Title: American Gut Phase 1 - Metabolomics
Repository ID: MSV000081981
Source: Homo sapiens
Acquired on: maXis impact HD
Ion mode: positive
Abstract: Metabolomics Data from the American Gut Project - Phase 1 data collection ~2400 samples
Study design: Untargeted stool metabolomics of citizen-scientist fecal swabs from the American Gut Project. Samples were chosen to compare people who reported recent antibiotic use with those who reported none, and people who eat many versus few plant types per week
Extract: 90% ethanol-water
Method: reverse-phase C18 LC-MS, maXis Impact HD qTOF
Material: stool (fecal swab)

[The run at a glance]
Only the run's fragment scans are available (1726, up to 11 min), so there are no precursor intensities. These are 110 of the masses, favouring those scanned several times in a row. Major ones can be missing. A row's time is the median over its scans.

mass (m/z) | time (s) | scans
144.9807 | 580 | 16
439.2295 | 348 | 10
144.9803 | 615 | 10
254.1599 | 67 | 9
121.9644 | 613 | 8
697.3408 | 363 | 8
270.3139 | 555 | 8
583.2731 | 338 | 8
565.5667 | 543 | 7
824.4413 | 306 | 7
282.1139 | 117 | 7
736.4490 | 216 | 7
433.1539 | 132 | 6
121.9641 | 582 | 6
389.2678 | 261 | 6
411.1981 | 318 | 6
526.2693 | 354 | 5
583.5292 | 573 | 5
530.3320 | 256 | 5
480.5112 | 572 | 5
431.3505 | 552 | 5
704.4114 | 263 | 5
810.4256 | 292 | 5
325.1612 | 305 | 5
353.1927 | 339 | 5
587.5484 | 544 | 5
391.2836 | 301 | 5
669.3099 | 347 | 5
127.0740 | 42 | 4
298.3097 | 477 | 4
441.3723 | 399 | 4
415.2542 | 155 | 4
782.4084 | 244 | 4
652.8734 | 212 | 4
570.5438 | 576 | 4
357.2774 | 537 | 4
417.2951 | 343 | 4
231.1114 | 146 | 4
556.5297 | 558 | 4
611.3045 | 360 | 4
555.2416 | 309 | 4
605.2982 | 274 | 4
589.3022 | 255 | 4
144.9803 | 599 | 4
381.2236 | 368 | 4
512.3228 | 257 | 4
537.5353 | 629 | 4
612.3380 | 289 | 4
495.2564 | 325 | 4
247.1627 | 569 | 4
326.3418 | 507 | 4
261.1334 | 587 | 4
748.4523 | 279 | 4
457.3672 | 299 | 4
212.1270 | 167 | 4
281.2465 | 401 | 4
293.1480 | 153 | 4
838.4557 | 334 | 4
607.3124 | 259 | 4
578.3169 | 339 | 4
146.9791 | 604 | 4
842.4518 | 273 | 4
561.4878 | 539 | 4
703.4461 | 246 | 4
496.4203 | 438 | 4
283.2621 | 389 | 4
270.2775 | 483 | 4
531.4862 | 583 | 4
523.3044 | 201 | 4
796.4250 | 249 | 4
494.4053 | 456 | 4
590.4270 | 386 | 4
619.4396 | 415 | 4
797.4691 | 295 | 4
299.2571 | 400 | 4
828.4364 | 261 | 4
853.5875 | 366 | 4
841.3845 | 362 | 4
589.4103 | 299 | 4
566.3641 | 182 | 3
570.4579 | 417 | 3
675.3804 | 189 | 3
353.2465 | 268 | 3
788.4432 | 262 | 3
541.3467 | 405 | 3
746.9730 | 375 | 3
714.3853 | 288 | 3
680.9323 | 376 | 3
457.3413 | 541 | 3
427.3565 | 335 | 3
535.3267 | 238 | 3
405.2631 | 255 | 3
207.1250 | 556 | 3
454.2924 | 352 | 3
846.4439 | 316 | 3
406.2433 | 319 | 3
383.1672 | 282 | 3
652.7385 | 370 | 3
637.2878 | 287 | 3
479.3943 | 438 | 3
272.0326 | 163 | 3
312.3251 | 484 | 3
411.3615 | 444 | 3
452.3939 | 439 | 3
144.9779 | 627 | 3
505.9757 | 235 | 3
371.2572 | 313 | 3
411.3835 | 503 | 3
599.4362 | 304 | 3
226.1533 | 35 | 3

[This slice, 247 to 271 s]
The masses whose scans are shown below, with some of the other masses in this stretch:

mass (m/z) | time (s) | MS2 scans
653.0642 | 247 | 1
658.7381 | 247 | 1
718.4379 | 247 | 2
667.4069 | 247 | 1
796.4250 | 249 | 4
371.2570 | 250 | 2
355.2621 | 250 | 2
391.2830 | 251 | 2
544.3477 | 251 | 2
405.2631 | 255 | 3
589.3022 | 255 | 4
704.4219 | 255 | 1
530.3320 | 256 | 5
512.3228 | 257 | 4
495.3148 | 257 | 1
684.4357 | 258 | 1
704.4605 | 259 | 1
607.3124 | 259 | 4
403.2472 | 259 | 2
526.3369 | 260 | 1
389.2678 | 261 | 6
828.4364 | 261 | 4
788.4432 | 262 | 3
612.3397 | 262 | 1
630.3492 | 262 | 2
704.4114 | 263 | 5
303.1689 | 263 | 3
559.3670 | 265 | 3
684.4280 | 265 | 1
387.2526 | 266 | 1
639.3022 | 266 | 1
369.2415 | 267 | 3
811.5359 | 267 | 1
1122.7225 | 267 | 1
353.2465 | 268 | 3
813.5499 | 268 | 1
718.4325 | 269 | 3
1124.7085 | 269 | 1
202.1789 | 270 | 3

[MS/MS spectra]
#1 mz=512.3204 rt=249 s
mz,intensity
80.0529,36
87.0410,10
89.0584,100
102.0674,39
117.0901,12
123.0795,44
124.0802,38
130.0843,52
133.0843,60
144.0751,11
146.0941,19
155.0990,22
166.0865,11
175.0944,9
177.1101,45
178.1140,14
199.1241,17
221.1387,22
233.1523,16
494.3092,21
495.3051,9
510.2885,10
Best ion formula, uncertain: C27H46NO8+. This scan alone may not settle the call.

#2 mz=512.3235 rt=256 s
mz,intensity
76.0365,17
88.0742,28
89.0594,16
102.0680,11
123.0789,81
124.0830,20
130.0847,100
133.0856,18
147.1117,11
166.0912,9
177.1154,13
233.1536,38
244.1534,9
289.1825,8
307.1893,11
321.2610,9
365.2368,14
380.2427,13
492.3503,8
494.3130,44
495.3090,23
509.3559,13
Best ion formula, uncertain: C27H46NO8+. This scan alone may not settle the call.

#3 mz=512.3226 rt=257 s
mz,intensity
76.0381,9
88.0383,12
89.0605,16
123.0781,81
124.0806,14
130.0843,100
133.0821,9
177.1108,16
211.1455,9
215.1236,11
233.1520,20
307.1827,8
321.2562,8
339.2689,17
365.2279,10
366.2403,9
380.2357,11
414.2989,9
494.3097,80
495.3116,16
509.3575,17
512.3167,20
Best ion formula, uncertain: C27H46NO8+. This scan alone may not settle the call.

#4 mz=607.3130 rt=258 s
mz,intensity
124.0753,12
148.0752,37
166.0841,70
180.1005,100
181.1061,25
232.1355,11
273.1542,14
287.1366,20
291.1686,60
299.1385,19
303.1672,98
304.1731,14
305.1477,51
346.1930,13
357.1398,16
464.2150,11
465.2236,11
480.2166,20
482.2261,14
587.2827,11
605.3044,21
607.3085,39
Best ion formula, uncertain: C33H43N4O7+. This scan alone may not settle the call. Estimated probability 0.77.
Annotated peaks:
482.2261 C26H32N3O6+
480.2166 C31H30NO4+
465.2236 C28H33O6+
464.2150 C26H30N3O5+
357.1398 C14H21N4O7+
346.1930 C24H26O2+•
305.1477 C16H21N2O4+
299.1385 C17H19N2O3+
291.1686 C16H23N2O3+
287.1366 C13H21NO6+•
273.1542 C11H21N4O4+
148.0752 C9H10NO+
124.0753 C7H10NO+

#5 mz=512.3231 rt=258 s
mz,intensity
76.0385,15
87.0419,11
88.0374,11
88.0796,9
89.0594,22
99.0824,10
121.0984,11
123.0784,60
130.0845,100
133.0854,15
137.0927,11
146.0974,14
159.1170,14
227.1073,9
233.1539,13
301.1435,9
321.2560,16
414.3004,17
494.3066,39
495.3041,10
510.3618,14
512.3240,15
Best ion formula, uncertain: C27H46NO8+. This scan alone may not settle the call.

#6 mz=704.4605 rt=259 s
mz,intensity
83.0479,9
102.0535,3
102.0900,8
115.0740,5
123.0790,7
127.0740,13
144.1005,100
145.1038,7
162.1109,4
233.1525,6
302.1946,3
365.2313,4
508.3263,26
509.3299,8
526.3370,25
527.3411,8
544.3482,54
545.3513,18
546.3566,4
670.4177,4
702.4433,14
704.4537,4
Best ion formula, uncertain: C36H66NO12+.

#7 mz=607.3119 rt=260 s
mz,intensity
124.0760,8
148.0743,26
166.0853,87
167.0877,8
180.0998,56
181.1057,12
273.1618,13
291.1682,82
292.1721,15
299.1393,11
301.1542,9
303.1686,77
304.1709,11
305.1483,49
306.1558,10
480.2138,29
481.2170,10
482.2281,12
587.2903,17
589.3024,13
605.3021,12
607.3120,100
Best ion formula, uncertain: C33H43N4O7+. Estimated probability 0.88. Class: Tetrapyrroles and derivatives.
Annotated peaks:
607.3120 C33H43N4O7+ (precursor)
589.3024 C33H41N4O6+ (loss of H2O)
482.2281 C26H32N3O6+
306.1558 C13H24NO7+
305.1483 C16H21N2O4+
303.1686 C17H23N2O3+
301.1542 C17H21N2O3+
299.1393 C17H19N2O3+
291.1682 C16H23N2O3+
273.1618 C21H21+
166.0853 C9H12NO2+
148.0743 C7H8N4+•
124.0760 C7H10NO+

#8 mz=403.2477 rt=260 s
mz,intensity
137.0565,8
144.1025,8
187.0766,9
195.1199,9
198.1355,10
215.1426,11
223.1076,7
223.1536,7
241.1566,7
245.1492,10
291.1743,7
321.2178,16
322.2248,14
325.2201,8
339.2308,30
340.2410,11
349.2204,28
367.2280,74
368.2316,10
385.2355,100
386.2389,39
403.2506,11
Composition C24H35O5+; not identified further. This scan alone may not settle the call. Estimated probability 0.96.
Annotated peaks:
403.2506 C24H35O5+ (precursor)
385.2355 C24H33O4+ (loss of H2O)
367.2280 C24H31O3+ (loss of 2 H2O)
340.2410 C23H32O2+•
339.2308 C23H31O2+ (loss of CH2O2 + H2O)
291.1743 C21H23O+
223.1536 C10H23O5+
215.1426 C15H19O+

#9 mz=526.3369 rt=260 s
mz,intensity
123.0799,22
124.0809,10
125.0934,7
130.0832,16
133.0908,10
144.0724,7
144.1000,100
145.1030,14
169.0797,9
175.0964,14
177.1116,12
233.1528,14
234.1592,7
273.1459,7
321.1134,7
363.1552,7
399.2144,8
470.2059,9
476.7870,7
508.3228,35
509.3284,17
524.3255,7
Best ion formula, uncertain: C28H48NO8+. Some main peaks are unassigned, so the spectrum may be mixed.

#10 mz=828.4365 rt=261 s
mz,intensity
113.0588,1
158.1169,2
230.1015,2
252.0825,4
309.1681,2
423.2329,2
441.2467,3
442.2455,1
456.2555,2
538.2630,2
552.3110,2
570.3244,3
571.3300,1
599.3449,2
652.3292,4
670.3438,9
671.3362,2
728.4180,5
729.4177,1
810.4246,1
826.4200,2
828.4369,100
Neutral losses: H2O to 810.4246.

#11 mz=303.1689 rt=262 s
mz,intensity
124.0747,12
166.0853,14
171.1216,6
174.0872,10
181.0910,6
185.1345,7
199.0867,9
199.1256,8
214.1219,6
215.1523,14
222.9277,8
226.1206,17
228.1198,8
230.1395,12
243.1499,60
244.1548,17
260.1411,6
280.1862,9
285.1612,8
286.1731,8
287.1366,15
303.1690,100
Best ion formula, uncertain: C17H23N2O3+. This scan alone may not settle the call.

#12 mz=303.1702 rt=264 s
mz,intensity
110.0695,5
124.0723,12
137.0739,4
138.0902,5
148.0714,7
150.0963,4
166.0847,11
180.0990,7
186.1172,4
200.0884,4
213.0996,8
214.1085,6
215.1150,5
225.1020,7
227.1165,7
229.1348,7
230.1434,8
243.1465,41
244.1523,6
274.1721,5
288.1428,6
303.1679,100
Best ion formula, uncertain: C17H23N2O3+.

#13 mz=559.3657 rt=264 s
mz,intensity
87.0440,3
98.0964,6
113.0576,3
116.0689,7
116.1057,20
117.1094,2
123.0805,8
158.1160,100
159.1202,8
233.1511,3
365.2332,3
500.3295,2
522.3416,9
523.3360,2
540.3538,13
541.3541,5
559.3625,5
Small ions: 123.0805 C8H11O+, 98.0964 C6H12N+.

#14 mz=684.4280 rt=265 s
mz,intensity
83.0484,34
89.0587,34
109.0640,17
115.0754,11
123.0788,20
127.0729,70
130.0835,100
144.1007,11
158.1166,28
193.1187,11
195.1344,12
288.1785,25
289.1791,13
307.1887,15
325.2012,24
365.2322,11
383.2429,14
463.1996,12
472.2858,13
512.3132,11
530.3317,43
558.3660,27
Composition C36H62NO11+; not identified further. Estimated probability 0.92. Class: Organooxygen compounds.
Annotated peaks:
558.3660 C29H52NO9+
530.3317 C27H48NO9+
383.2429 C21H35O6+
365.2322 C21H33O5+
325.2012 C18H29O5+
307.1887 C18H27O4+
289.1791 C18H25O3+
288.1785 C14H26NO5+
158.1166 C8H16NO2+
144.1007 C7H14NO2+
115.0754 C6H11O2+
109.0640 C7H9O+
89.0587 C4H9O2+
83.0484 C5H7O+

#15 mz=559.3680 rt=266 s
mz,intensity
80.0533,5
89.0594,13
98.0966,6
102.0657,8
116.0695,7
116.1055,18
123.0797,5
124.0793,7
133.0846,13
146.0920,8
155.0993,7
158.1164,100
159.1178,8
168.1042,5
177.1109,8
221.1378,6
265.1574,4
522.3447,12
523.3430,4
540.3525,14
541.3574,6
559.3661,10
Small ions: 116.0695 C5H10NO2+, 102.0657 C3H8N3O+, 98.0966 C6H12N+, 89.0594 C4H9O2+.

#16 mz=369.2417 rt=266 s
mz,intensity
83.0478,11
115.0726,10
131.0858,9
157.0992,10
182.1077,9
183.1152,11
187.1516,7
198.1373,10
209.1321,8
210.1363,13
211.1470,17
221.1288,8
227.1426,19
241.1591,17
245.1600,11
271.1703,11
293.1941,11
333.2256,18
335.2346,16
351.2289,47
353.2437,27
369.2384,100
Small ions: 131.0858 C10H11+.

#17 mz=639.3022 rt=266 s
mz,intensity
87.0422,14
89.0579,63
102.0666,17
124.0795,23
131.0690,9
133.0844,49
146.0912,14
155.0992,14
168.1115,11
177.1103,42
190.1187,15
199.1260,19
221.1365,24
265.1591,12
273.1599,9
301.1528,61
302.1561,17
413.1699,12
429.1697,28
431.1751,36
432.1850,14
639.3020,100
Small ions: 146.0912 C5H12N3O2+.

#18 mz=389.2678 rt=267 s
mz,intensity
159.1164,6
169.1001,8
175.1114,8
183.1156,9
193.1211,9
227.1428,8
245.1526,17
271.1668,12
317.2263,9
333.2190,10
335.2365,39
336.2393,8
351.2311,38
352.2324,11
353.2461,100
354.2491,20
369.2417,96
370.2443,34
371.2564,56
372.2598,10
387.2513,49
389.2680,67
Composition C24H37O4+; not identified further.

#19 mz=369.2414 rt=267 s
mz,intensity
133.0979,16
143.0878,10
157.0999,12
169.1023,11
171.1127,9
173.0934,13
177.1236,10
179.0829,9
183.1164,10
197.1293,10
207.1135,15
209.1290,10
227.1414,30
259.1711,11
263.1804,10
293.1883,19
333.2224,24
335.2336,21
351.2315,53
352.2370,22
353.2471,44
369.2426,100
Best ion formula, uncertain: C24H33O3+.

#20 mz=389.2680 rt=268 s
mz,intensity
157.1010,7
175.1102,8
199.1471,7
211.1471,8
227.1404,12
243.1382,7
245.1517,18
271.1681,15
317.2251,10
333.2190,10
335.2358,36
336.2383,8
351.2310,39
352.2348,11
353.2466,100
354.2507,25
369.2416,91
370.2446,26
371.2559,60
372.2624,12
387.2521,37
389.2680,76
Composition C24H37O4+; not identified further.

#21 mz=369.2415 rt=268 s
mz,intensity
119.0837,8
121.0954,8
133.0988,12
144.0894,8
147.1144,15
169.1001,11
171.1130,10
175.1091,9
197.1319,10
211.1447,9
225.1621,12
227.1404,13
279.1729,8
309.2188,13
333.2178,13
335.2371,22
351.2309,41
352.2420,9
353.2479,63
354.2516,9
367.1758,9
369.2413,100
Best ion formula, uncertain: C24H33O3+.

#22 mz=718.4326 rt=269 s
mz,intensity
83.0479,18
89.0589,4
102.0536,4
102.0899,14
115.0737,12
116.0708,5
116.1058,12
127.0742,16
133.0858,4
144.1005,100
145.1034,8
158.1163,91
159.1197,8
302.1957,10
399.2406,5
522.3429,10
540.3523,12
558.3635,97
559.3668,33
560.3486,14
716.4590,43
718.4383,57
Ion C36H64NO13+, likely [M+H]+ of C36H63NO13; structure open. Estimated probability 0.92.
Annotated peaks:
718.4383 C36H64NO13+ (precursor)
558.3635 C29H52NO9+
540.3523 C29H50NO8+
522.3429 C29H48NO7+
302.1957 C15H28NO5+
158.1163 C8H16NO2+
133.0858 C6H13O3+
127.0742 C7H11O2+
116.1058 C6H14NO+
116.0708 C5H10NO2+

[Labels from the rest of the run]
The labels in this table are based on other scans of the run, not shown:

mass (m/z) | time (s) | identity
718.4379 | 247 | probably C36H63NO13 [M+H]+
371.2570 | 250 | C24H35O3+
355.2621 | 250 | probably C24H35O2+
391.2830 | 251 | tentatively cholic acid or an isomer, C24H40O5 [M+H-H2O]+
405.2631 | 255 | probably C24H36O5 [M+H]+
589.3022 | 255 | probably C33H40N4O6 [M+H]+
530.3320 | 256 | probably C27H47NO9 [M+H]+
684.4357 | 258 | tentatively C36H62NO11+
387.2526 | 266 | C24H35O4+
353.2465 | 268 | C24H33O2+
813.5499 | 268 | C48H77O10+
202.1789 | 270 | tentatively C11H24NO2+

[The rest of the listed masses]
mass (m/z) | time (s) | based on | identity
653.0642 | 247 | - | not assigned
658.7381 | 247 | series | likely an ethoxylated polymer, one of a series 44.026 Da apart in neutral mass
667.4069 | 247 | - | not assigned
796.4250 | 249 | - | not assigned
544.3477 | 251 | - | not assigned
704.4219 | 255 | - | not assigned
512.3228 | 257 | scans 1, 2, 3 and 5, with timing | probably [M+H-H2O]+ of the molecule that gives 530.3320 (C27H47NO9)
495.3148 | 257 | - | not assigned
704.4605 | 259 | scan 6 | tentatively C36H66NO12+
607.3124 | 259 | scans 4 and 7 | tentatively C33H43N4O7+
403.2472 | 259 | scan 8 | probably C24H35O5+
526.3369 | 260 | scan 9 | tentatively C28H48NO8+ (the spectrum may be mixed)
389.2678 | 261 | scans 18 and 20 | probably C24H37O4+
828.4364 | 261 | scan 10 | not assigned
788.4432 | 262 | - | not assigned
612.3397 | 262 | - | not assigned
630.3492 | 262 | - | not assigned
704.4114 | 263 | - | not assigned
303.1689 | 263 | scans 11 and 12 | tentatively C17H23N2O3+
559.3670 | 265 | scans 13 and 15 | not assigned
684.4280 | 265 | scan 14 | C36H62NO11+
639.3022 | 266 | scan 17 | not assigned
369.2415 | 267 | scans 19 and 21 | tentatively C24H33O3+
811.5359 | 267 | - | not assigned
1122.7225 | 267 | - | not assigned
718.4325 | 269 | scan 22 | probably C36H63NO13 [M+H]+
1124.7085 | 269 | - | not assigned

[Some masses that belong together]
- At 256 s, 2 masses probably come from one molecule, C27H47NO9: 530.3320 [M+H]+ and 512.3228 [M+H-H2O]+.